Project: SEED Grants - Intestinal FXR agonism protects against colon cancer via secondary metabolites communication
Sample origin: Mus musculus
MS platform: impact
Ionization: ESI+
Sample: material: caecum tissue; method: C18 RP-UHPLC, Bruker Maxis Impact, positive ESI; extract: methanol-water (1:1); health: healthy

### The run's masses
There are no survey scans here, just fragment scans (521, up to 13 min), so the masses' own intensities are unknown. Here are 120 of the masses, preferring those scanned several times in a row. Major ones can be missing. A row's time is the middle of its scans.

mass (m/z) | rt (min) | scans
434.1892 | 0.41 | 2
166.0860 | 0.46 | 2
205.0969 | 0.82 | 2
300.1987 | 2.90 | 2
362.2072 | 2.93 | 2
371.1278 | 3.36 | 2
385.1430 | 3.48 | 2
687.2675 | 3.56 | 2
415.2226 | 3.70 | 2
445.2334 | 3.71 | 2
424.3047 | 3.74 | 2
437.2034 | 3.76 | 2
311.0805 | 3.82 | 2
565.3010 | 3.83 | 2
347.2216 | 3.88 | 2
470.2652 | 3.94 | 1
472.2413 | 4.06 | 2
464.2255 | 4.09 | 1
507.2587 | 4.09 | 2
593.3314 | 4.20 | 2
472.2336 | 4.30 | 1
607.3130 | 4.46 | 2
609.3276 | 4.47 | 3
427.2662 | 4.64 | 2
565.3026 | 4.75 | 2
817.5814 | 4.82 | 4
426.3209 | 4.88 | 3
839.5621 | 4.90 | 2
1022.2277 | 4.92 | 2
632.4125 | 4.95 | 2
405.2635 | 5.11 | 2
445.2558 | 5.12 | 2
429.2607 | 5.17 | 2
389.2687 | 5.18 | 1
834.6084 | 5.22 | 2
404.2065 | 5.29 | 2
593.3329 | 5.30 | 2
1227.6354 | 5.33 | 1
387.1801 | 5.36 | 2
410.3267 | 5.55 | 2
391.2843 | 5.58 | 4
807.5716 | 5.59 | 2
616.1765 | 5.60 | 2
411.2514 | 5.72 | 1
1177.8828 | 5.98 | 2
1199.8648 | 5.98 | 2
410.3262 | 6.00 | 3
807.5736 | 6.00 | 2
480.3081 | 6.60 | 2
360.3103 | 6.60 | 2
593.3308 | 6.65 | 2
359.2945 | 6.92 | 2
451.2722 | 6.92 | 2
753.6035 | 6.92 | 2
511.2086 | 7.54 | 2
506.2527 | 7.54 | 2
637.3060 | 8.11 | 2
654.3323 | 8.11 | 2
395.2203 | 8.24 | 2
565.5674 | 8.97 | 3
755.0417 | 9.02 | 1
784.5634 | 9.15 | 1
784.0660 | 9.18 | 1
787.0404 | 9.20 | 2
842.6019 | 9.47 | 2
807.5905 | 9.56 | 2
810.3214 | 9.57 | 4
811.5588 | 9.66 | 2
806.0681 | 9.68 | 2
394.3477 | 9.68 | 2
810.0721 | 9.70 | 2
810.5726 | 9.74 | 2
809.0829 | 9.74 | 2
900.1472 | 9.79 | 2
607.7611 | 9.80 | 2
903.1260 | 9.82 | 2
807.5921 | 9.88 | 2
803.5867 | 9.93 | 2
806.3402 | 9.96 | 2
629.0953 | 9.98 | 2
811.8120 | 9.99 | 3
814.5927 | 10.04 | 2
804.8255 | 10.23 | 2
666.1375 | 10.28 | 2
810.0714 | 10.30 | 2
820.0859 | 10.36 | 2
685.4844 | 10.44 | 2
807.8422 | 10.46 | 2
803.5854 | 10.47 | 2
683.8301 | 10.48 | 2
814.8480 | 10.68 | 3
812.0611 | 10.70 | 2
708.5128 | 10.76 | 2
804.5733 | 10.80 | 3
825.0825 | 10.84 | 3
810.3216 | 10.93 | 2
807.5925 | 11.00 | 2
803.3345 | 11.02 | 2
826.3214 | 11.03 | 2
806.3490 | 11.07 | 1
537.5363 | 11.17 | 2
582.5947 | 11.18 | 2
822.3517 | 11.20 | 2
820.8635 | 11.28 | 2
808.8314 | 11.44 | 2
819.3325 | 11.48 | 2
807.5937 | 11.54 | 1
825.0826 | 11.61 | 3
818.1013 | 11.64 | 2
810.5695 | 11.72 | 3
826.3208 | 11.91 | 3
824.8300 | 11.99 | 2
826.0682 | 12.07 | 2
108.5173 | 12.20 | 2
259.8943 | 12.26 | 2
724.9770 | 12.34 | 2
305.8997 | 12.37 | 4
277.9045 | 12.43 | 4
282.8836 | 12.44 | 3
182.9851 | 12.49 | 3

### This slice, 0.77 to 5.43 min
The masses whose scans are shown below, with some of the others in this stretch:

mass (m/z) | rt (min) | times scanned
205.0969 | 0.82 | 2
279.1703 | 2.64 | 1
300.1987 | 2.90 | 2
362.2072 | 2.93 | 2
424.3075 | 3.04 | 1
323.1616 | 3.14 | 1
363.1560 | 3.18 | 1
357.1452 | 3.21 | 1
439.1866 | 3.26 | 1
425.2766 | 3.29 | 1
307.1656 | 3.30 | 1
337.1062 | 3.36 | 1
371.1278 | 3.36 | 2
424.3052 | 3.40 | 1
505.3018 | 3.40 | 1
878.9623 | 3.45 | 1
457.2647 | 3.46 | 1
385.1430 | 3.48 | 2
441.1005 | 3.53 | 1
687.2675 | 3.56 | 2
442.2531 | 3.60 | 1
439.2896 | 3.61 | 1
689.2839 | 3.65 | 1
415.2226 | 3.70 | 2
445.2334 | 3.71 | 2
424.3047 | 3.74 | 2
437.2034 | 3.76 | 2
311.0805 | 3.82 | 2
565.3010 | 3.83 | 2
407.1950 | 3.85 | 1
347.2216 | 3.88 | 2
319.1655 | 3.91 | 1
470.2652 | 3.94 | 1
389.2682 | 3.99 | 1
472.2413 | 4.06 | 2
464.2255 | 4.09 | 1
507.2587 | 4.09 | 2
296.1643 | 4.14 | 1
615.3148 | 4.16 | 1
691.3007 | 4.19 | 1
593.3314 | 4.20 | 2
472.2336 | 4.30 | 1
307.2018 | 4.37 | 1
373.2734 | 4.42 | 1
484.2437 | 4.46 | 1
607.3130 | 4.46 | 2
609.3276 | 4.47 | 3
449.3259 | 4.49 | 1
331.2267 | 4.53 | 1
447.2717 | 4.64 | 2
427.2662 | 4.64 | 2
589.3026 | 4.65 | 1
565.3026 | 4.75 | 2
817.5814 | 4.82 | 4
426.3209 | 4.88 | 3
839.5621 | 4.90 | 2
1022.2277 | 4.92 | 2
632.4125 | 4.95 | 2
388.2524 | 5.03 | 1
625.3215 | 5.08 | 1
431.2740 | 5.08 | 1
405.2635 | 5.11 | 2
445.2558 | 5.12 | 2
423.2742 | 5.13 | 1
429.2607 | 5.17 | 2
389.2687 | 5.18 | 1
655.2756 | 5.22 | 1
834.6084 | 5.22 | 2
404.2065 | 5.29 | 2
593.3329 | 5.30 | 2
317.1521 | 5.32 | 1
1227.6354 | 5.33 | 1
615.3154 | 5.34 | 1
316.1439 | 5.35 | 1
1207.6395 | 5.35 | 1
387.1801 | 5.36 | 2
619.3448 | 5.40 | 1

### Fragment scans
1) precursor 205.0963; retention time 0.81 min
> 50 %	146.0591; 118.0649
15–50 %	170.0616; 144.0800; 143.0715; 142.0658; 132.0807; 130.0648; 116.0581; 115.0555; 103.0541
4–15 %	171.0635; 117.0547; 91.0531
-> Composition C11H13N2O2+; not identified further. A better scan would help confirm this. Estimated probability 0.90.
Possible structures for C11H12N2O2 [M+H]+ (probability):
Tryptophan, NC(Cc1c[nH]c2ccccc12)C(=O)O (0.19)
not listed (0.81)
Peak formulas, by exact mass:
m/z 91.0531 C7H7+
m/z 103.0541 C8H7+
m/z 118.0649 C8H8N+ (loss of C3H5NO2)
m/z 130.0648 C9H8N+ (loss of C2H5NO2)
m/z 132.0807 C9H10N+ (loss of C2H3NO2)
m/z 144.0800 C10H10N+ (loss of CH3NO2)
m/z 146.0591 C9H8NO+ (loss of C2H5NO)

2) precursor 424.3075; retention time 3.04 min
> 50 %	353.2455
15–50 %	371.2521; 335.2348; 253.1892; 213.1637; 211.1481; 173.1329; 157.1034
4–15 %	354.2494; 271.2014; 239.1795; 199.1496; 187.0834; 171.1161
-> Small ions: 171.1161 C13H15+. Formula: undetermined. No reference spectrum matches.

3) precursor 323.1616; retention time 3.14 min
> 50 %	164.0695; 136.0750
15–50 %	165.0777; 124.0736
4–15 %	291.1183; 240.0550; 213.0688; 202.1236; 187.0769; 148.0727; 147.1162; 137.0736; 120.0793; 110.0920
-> Small ions: 147.1162 C11H15+, 136.0750 C8H10NO+. Formula: undetermined. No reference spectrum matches.

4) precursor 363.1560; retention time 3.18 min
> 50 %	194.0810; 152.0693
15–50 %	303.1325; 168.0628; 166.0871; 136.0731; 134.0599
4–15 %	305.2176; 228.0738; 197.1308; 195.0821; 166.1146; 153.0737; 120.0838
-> Best ion formula, uncertain: C18H23N2O6+. A better scan would help confirm this. Estimated probability 0.66.
Peak formulas, by exact mass:
m/z 134.0599 C8H8NO+
m/z 152.0693 C8H10NO2+
m/z 194.0810 C10H12NO3+
m/z 303.1325 C16H19N2O4+ (loss of C2H4O2)

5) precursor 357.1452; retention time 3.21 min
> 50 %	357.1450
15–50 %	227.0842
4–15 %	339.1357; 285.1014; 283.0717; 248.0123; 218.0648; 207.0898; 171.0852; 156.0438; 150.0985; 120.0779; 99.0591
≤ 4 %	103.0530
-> Candidate ion formulas, none certain: C19H21N2O5+ 0.18. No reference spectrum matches.

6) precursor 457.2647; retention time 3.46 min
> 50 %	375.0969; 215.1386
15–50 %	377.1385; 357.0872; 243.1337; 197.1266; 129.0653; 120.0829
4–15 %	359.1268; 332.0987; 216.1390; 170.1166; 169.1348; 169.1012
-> Best ion formula, uncertain: C21H37N4O7+.

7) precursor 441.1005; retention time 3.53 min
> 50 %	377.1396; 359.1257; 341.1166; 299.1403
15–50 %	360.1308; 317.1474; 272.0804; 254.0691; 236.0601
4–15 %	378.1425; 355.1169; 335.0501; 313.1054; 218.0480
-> Formula: undetermined. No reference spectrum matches.

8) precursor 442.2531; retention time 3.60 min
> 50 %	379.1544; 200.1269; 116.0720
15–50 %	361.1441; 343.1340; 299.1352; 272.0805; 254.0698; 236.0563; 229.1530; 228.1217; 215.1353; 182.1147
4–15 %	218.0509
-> Best ion formula, uncertain: C21H36N3O7+. A better scan would help confirm this.

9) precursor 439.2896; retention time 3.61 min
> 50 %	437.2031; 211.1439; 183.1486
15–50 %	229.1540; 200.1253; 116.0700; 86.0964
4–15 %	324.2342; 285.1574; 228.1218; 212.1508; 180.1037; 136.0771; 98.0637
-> Ion C22H39N4O5+, likely [M+H]+ of C22H38N4O5; structure open. Estimated probability 0.89. Likely class: Polypeptides. A better scan would help confirm this.
Possible structures for C22H38N4O5 [M+H]+ (probability):
CCC(C)C(N)C(=O)N1CCCC1C(=O)NC(CC(C)C)C(=O)N1CCCC1C(=O)O (in silico) (0.06)
CC(C)CC(N)C(=O)N1CCCC1C(=O)NC(CC(C)C)C(=O)N1CCCC1C(=O)O (in silico) (0.05)
CCC(C)C(NC(=O)C1CCCN1C(=O)C(N)CC(C)C)C(=O)N1CCCC1C(=O)O (in silico) (0.03)
not listed (0.86)
Peak formulas, by exact mass:
m/z 86.0964 C5H12N+
m/z 116.0700 C5H10NO2+
m/z 183.1486 C10H19N2O+
m/z 211.1439 C11H19N2O2+
m/z 228.1218 C11H18NO4+
m/z 229.1540 C11H21N2O3+
m/z 285.1574 C14H23NO5+•

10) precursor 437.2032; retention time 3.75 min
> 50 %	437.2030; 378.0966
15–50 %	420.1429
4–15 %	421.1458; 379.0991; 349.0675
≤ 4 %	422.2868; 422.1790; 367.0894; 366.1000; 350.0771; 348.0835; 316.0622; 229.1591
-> Composition C23H30N2NaO5+; not identified further. This ion alone may not settle the call.

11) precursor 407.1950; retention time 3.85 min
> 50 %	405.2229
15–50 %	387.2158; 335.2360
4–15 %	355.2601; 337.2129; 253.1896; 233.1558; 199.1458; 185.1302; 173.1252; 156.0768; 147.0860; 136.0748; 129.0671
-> Best ion formula, uncertain: C22H28N2NaO4+. This ion alone may not settle the call. Some main peaks are unassigned, so the spectrum may be mixed.

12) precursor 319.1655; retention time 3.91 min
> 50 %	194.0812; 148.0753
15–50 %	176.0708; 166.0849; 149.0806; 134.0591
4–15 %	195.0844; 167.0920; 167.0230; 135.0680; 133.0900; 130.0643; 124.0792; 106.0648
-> Ion C17H23N2O4+, likely [M+H]+ of C17H22N2O4; structure open. Estimated probability 0.84.
Peak formulas, by exact mass:
m/z 106.0648 C7H8N+
m/z 130.0643 C9H8N+
m/z 134.0591 C8H8NO+
m/z 135.0680 C8H9NO+•
m/z 148.0753 C9H10NO+
m/z 166.0849 C9H12NO2+
m/z 176.0708 C10H10NO2+
m/z 194.0812 C10H12NO3+

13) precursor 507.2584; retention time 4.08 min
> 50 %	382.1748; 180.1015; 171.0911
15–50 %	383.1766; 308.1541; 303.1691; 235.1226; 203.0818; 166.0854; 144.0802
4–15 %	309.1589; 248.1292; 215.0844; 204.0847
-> Small ions: 171.0911 C11H11N2+, 144.0802 C10H10N+. Formula: undetermined. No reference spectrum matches.

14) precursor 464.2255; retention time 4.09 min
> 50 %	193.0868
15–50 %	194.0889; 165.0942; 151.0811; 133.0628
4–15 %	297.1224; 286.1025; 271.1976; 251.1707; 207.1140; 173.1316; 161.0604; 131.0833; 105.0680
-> Composition C24H34NO8+; not identified further. A better scan would help confirm this.

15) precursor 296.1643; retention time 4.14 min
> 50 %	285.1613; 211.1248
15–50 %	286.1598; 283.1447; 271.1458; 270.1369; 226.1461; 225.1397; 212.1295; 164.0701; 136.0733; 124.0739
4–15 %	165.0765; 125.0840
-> Best ion formula, uncertain: C19H22NO2+. Some main peaks are unassigned, so the spectrum may be mixed.

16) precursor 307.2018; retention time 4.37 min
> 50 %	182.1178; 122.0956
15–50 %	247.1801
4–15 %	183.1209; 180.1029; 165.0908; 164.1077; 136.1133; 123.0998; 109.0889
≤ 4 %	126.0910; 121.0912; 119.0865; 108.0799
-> Best ion formula, uncertain: C17H27N2O3+. Estimated probability 0.51.
Peak formulas, by exact mass:
m/z 122.0956 C8H12N+
m/z 165.0908 C10H13O2+
m/z 182.1178 C10H16NO2+
m/z 247.1801 C15H23N2O+ (loss of C2H4O2)

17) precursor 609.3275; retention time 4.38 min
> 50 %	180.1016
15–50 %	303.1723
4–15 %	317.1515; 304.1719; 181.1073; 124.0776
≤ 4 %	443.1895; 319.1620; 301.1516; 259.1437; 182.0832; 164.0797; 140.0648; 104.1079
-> Best ion formula, uncertain: C33H45N4O7+. Estimated probability 0.87. Likely class: Tetrapyrroles and derivatives.
Peak formulas, by exact mass:
m/z 180.1016 C10H14NO2+
m/z 303.1723 C20H21N3+•

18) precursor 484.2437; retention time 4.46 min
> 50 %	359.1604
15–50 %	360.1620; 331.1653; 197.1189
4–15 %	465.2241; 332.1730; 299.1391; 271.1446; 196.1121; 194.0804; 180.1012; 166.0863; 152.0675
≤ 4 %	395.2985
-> Best ion formula, uncertain: C26H34N3O6+. Estimated probability 0.66.
Peak formulas, by exact mass:
m/z 166.0863 C9H12NO2+
m/z 180.1012 C10H14NO2+
m/z 194.0804 C10H12NO3+
m/z 196.1121 C14H14N+
m/z 197.1189 C14H15N+•
m/z 299.1391 C17H19N2O3+
m/z 331.1653 C18H23N2O4+
m/z 359.1604 C19H23N2O5+

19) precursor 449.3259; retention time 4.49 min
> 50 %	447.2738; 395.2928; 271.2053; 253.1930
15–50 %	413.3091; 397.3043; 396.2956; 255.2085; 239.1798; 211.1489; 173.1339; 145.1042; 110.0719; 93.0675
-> Composition C27H45O5+; not identified further.

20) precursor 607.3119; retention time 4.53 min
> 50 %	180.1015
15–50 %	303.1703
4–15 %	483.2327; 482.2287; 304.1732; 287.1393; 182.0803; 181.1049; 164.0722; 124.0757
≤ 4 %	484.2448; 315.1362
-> Ion C33H43N4O7+, likely [M+H]+ of C33H42N4O7; structure open. Estimated probability 0.88.
Peak formulas, by exact mass:
m/z 124.0757 C7H10NO+
m/z 180.1015 C10H14NO2+
m/z 182.0803 C9H12NO3+
m/z 287.1393 C16H19N2O3+
m/z 303.1703 C17H23N2O3+

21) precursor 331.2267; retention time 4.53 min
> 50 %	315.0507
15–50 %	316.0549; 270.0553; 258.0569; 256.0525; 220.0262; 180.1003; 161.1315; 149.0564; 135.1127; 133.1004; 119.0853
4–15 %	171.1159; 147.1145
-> Small ions: 171.1159 C13H15+, 161.1315 C12H17+, 133.1004 C10H13+, 119.0853 C9H11+. Formula: undetermined. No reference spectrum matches.

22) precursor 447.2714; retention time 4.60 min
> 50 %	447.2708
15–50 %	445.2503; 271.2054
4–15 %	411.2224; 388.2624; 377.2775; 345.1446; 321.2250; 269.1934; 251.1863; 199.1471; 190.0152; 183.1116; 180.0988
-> Best ion formula, uncertain: C26H39O6+. A better scan would help confirm this.

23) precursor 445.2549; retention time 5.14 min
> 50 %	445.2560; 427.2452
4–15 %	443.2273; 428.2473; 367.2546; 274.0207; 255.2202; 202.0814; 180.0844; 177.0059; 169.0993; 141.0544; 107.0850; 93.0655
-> Best ion formula, uncertain: C24H38NaO6+. Estimated probability 0.79.
Peak formulas, by exact mass:
m/z 107.0850 C8H11+
m/z 141.0544 C7H9O3+
m/z 427.2452 C24H36NaO5+ (loss of H2O)
m/z 445.2560 precursor

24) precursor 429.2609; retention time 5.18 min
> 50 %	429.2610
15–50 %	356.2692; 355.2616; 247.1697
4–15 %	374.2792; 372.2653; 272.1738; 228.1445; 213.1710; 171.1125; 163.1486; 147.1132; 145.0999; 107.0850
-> Best ion formula, uncertain: C24H38NaO5+.

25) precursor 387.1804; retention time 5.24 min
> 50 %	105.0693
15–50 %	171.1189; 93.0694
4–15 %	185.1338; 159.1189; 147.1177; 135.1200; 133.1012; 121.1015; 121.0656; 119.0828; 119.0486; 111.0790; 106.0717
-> [M+H]+ of C22H26O6; best candidate, uncertain: Cc1ccc(C2OC3COC(c4ccc(C)cc4)OC3C(C(O)CO)O2)cc1. Estimated probability 0.67.
Possible structures for C22H26O6 [M+H]+ (probability):
Cc1ccc(C2OC3COC(c4ccc(C)cc4)OC3C(C(O)CO)O2)cc1 (0.67)
not listed (0.33)
Peak formulas, by exact mass:
m/z 93.0694 C7H9+
m/z 105.0693 C8H9+
m/z 119.0486 C8H7O+
m/z 121.1015 C9H13+
m/z 133.1012 C10H13+

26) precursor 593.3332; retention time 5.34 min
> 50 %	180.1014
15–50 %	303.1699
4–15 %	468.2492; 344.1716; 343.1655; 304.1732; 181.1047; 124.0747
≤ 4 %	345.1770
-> [M+H]+ of C33H44N4O6; best candidate, uncertain: Urobilinogen, CCC1=C(C)C(Cc2[nH]c(Cc3[nH]c(CC4NC(=O)C(C)=C4CC)c(C)c3CCC(=O)O)c(CCC(=O)O)c2C)NC1=O. Estimated probability 0.65.
Possible structures for C33H44N4O6 [M+H]+ (probability):
Urobilinogen, CCC1=C(C)C(Cc2[nH]c(Cc3[nH]c(CC4NC(=O)C(C)=C4CC)c(C)c3CCC(=O)O)c(CCC(=O)O)c2C)NC1=O (0.65)
CCC1=C(C)C(Cc2[nH]c(Cc3[nH]c(CC4NC(=O)C(CC)=C4C)c(C)c3CCC(=O)O)c(CCC(=O)O)c2C)NC1=O (0.06)
not listed (0.29)
Peak formulas, by exact mass:
m/z 124.0747 C7H10NO+
m/z 180.1014 C10H14NO2+
m/z 303.1699 C17H23N2O3+
m/z 343.1655 C19H23N2O4+
m/z 468.2492 C26H34N3O5+

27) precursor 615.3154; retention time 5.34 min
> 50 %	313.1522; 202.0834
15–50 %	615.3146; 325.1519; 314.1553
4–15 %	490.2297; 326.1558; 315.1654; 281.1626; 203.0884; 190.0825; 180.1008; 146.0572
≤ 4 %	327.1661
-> Elutes with scan 26, and together they fit one molecule, C33H44N4O6, as [M+H]+ there and [M+Na]+ here. [M+Na]+ of C33H44N4O6, probably Urobilinogen, CCC1=C(C)C(Cc2[nH]c(Cc3[nH]c(CC4NC(=O)C(C)=C4CC)c(C)c3CCC(=O)O)c(CCC(=O)O)c2C)NC1=O. Estimated probability 0.72. Likely class: Tetrapyrroles and derivatives.
Possible structures for C33H44N4O6 [M+Na]+ (probability):
Urobilinogen, CCC1=C(C)C(Cc2[nH]c(Cc3[nH]c(CC4NC(=O)C(C)=C4CC)c(C)c3CCC(=O)O)c(CCC(=O)O)c2C)NC1=O (0.72)
CCC1=C(C)C(Cc2[nH]c(Cc3[nH]c(CC4NC(=O)C(CC)=C4C)c(C)c3CCC(=O)O)c(CCC(=O)O)c2C)NC1=O (0.08)
not listed (0.20)
Peak formulas, by exact mass:
m/z 146.0572 C7H9NNaO+
m/z 180.1008 C10H14NO2+
m/z 202.0834 C10H13NNaO2+
m/z 281.1626 C16H22N2NaO+
m/z 313.1522 C16H22N2NaO3+
m/z 315.1654 C13H23N4O5+
m/z 325.1519 C17H22N2NaO3+
m/z 490.2297 C26H33N3NaO5+
m/z 615.3146 precursor

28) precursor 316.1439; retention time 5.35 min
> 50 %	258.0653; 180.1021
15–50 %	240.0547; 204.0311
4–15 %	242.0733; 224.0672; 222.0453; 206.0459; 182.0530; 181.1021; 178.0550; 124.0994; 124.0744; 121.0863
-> Likely calcium adduct ion: CaC13H26NO5+. Estimated probability 0.51.

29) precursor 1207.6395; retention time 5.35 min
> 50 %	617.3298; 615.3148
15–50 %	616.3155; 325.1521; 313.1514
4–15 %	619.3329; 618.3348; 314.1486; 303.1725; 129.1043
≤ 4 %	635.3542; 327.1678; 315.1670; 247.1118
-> Appears at about the same time as scan 27, and together they fit one molecule, C33H44N4O6, as [M+Na]+ there and [2M+Na]+ here. That would make the ion C66H88N8NaO12+.

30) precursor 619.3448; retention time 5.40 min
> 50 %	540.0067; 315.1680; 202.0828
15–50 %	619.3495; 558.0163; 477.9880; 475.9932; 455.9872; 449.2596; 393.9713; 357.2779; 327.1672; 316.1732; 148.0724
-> [M+Na]+ of C33H48N4O6; best candidate, uncertain: Stercobilinogen, CCC1C(=O)NC(Cc2[nH]c(Cc3[nH]c(CC4NC(=O)C(C)C4CC)c(C)c3CCC(=O)O)c(CCC(=O)O)c2C)C1C.

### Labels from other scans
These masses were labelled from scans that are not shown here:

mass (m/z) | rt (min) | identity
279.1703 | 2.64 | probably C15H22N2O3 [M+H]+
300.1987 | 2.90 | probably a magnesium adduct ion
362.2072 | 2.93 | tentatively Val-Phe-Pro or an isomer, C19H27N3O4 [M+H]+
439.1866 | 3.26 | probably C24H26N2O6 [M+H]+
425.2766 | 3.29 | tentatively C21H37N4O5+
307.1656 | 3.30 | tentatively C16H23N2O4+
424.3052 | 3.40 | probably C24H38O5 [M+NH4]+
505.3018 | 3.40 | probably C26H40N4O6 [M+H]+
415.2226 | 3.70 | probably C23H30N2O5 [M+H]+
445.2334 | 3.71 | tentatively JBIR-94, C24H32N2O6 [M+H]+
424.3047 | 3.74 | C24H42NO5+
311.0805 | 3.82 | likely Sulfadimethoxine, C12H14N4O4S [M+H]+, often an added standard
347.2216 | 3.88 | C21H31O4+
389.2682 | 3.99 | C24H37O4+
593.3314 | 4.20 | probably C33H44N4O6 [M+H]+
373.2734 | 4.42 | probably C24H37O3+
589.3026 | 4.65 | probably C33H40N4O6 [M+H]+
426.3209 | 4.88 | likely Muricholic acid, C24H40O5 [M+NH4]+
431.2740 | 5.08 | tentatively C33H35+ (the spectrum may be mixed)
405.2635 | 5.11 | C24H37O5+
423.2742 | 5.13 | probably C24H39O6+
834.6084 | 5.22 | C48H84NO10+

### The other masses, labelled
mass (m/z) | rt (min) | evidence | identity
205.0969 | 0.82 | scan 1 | probably C11H13N2O2+
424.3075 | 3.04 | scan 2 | unknown
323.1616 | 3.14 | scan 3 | unknown
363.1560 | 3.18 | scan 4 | tentatively C18H23N2O6+
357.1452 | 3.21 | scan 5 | unknown
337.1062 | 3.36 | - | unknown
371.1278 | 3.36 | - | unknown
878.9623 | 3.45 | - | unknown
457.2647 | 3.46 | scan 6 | tentatively C21H37N4O7+
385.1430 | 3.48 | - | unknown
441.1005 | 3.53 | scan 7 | unknown
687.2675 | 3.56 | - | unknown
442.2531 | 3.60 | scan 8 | tentatively C21H36N3O7+
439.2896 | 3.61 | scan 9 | probably C22H38N4O5 [M+H]+
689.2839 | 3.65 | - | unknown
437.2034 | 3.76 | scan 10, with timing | probably [M+Na]+ of the molecule that gives 415.2226 (C23H30N2O5)
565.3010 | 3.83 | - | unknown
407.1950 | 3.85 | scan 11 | tentatively C22H28N2NaO4+ (the spectrum may be mixed)
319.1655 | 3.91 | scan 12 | probably C17H22N2O4 [M+H]+
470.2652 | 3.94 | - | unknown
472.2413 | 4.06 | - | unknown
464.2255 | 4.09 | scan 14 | probably C24H34NO8+
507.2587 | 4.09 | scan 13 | unknown
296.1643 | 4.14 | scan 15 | tentatively C19H22NO2+ (the spectrum may be mixed)
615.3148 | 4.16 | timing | probably [M+Na]+ of the molecule that gives 593.3314 (C33H44N4O6)
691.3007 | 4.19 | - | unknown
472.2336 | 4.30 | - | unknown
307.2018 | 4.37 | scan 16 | tentatively C17H27N2O3+
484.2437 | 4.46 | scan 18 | tentatively C26H34N3O6+
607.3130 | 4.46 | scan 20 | probably C33H42N4O7 [M+H]+
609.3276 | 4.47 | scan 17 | tentatively C33H45N4O7+
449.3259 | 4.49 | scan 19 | probably C27H45O5+
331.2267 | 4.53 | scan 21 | unknown
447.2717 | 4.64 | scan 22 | tentatively C26H39O6+
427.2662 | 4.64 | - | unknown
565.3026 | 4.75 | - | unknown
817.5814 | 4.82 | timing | probably [2M+H]+ of the molecule that gives 426.3209 (likely Muricholic acid)
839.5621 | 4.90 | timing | probably [2M+Na]+ of the molecule that gives 426.3209 (likely Muricholic acid)
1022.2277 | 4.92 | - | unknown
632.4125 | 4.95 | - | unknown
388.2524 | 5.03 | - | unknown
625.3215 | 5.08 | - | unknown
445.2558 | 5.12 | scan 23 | tentatively C24H38NaO6+
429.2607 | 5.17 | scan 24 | tentatively C24H38NaO5+
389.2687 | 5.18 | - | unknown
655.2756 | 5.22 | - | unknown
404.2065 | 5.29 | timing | probably [M+NH4]+ of the molecule that gives 387.1801 (C22H26O6)
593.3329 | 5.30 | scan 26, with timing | probably [M+H]+ of the molecule that gives 615.3154 (likely Urobilinogen)
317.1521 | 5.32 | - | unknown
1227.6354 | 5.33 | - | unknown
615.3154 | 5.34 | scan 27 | likely Urobilinogen, C33H44N4O6 [M+Na]+
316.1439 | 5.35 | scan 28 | probably a calcium adduct ion
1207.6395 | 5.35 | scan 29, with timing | probably [2M+Na]+ of the molecule that gives 615.3154 (likely Urobilinogen)
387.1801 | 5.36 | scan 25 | tentatively Cc1ccc(C2OC3COC(c4ccc(C)cc4)OC3C(C(O)CO)O2)cc1, C22H26O6 [M+H]+
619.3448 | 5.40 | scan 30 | tentatively Stercobilinogen, C33H48N4O6 [M+Na]+

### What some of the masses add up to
- At 3.70 min, 2 masses probably come from one molecule, C23H30N2O5: 415.2226 [M+H]+ and 437.2034 [M+Na]+.
- At 4.20 min, 2 masses probably come from one molecule, C33H44N4O6: 593.3314 [M+H]+ and 615.3148 [M+Na]+.
- At 4.88 min, 3 masses probably come from one molecule, likely Muricholic acid (C24H40O5): 426.3209 [M+NH4]+, 817.5814 [2M+H]+ and 839.5621 [2M+Na]+.
- At 5.34 min, 3 masses probably come from one molecule, likely Urobilinogen (C33H44N4O6): 615.3154 [M+Na]+, 593.3329 [M+H]+ and 1207.6395 [2M+Na]+.
- At 5.36 min, 2 masses probably come from one molecule, tentatively Cc1ccc(C2OC3COC(c4ccc(C)cc4)OC3C(C(O)CO)O2)cc1 (C22H26O6): 387.1801 [M+H]+ and 404.2065 [M+NH4]+.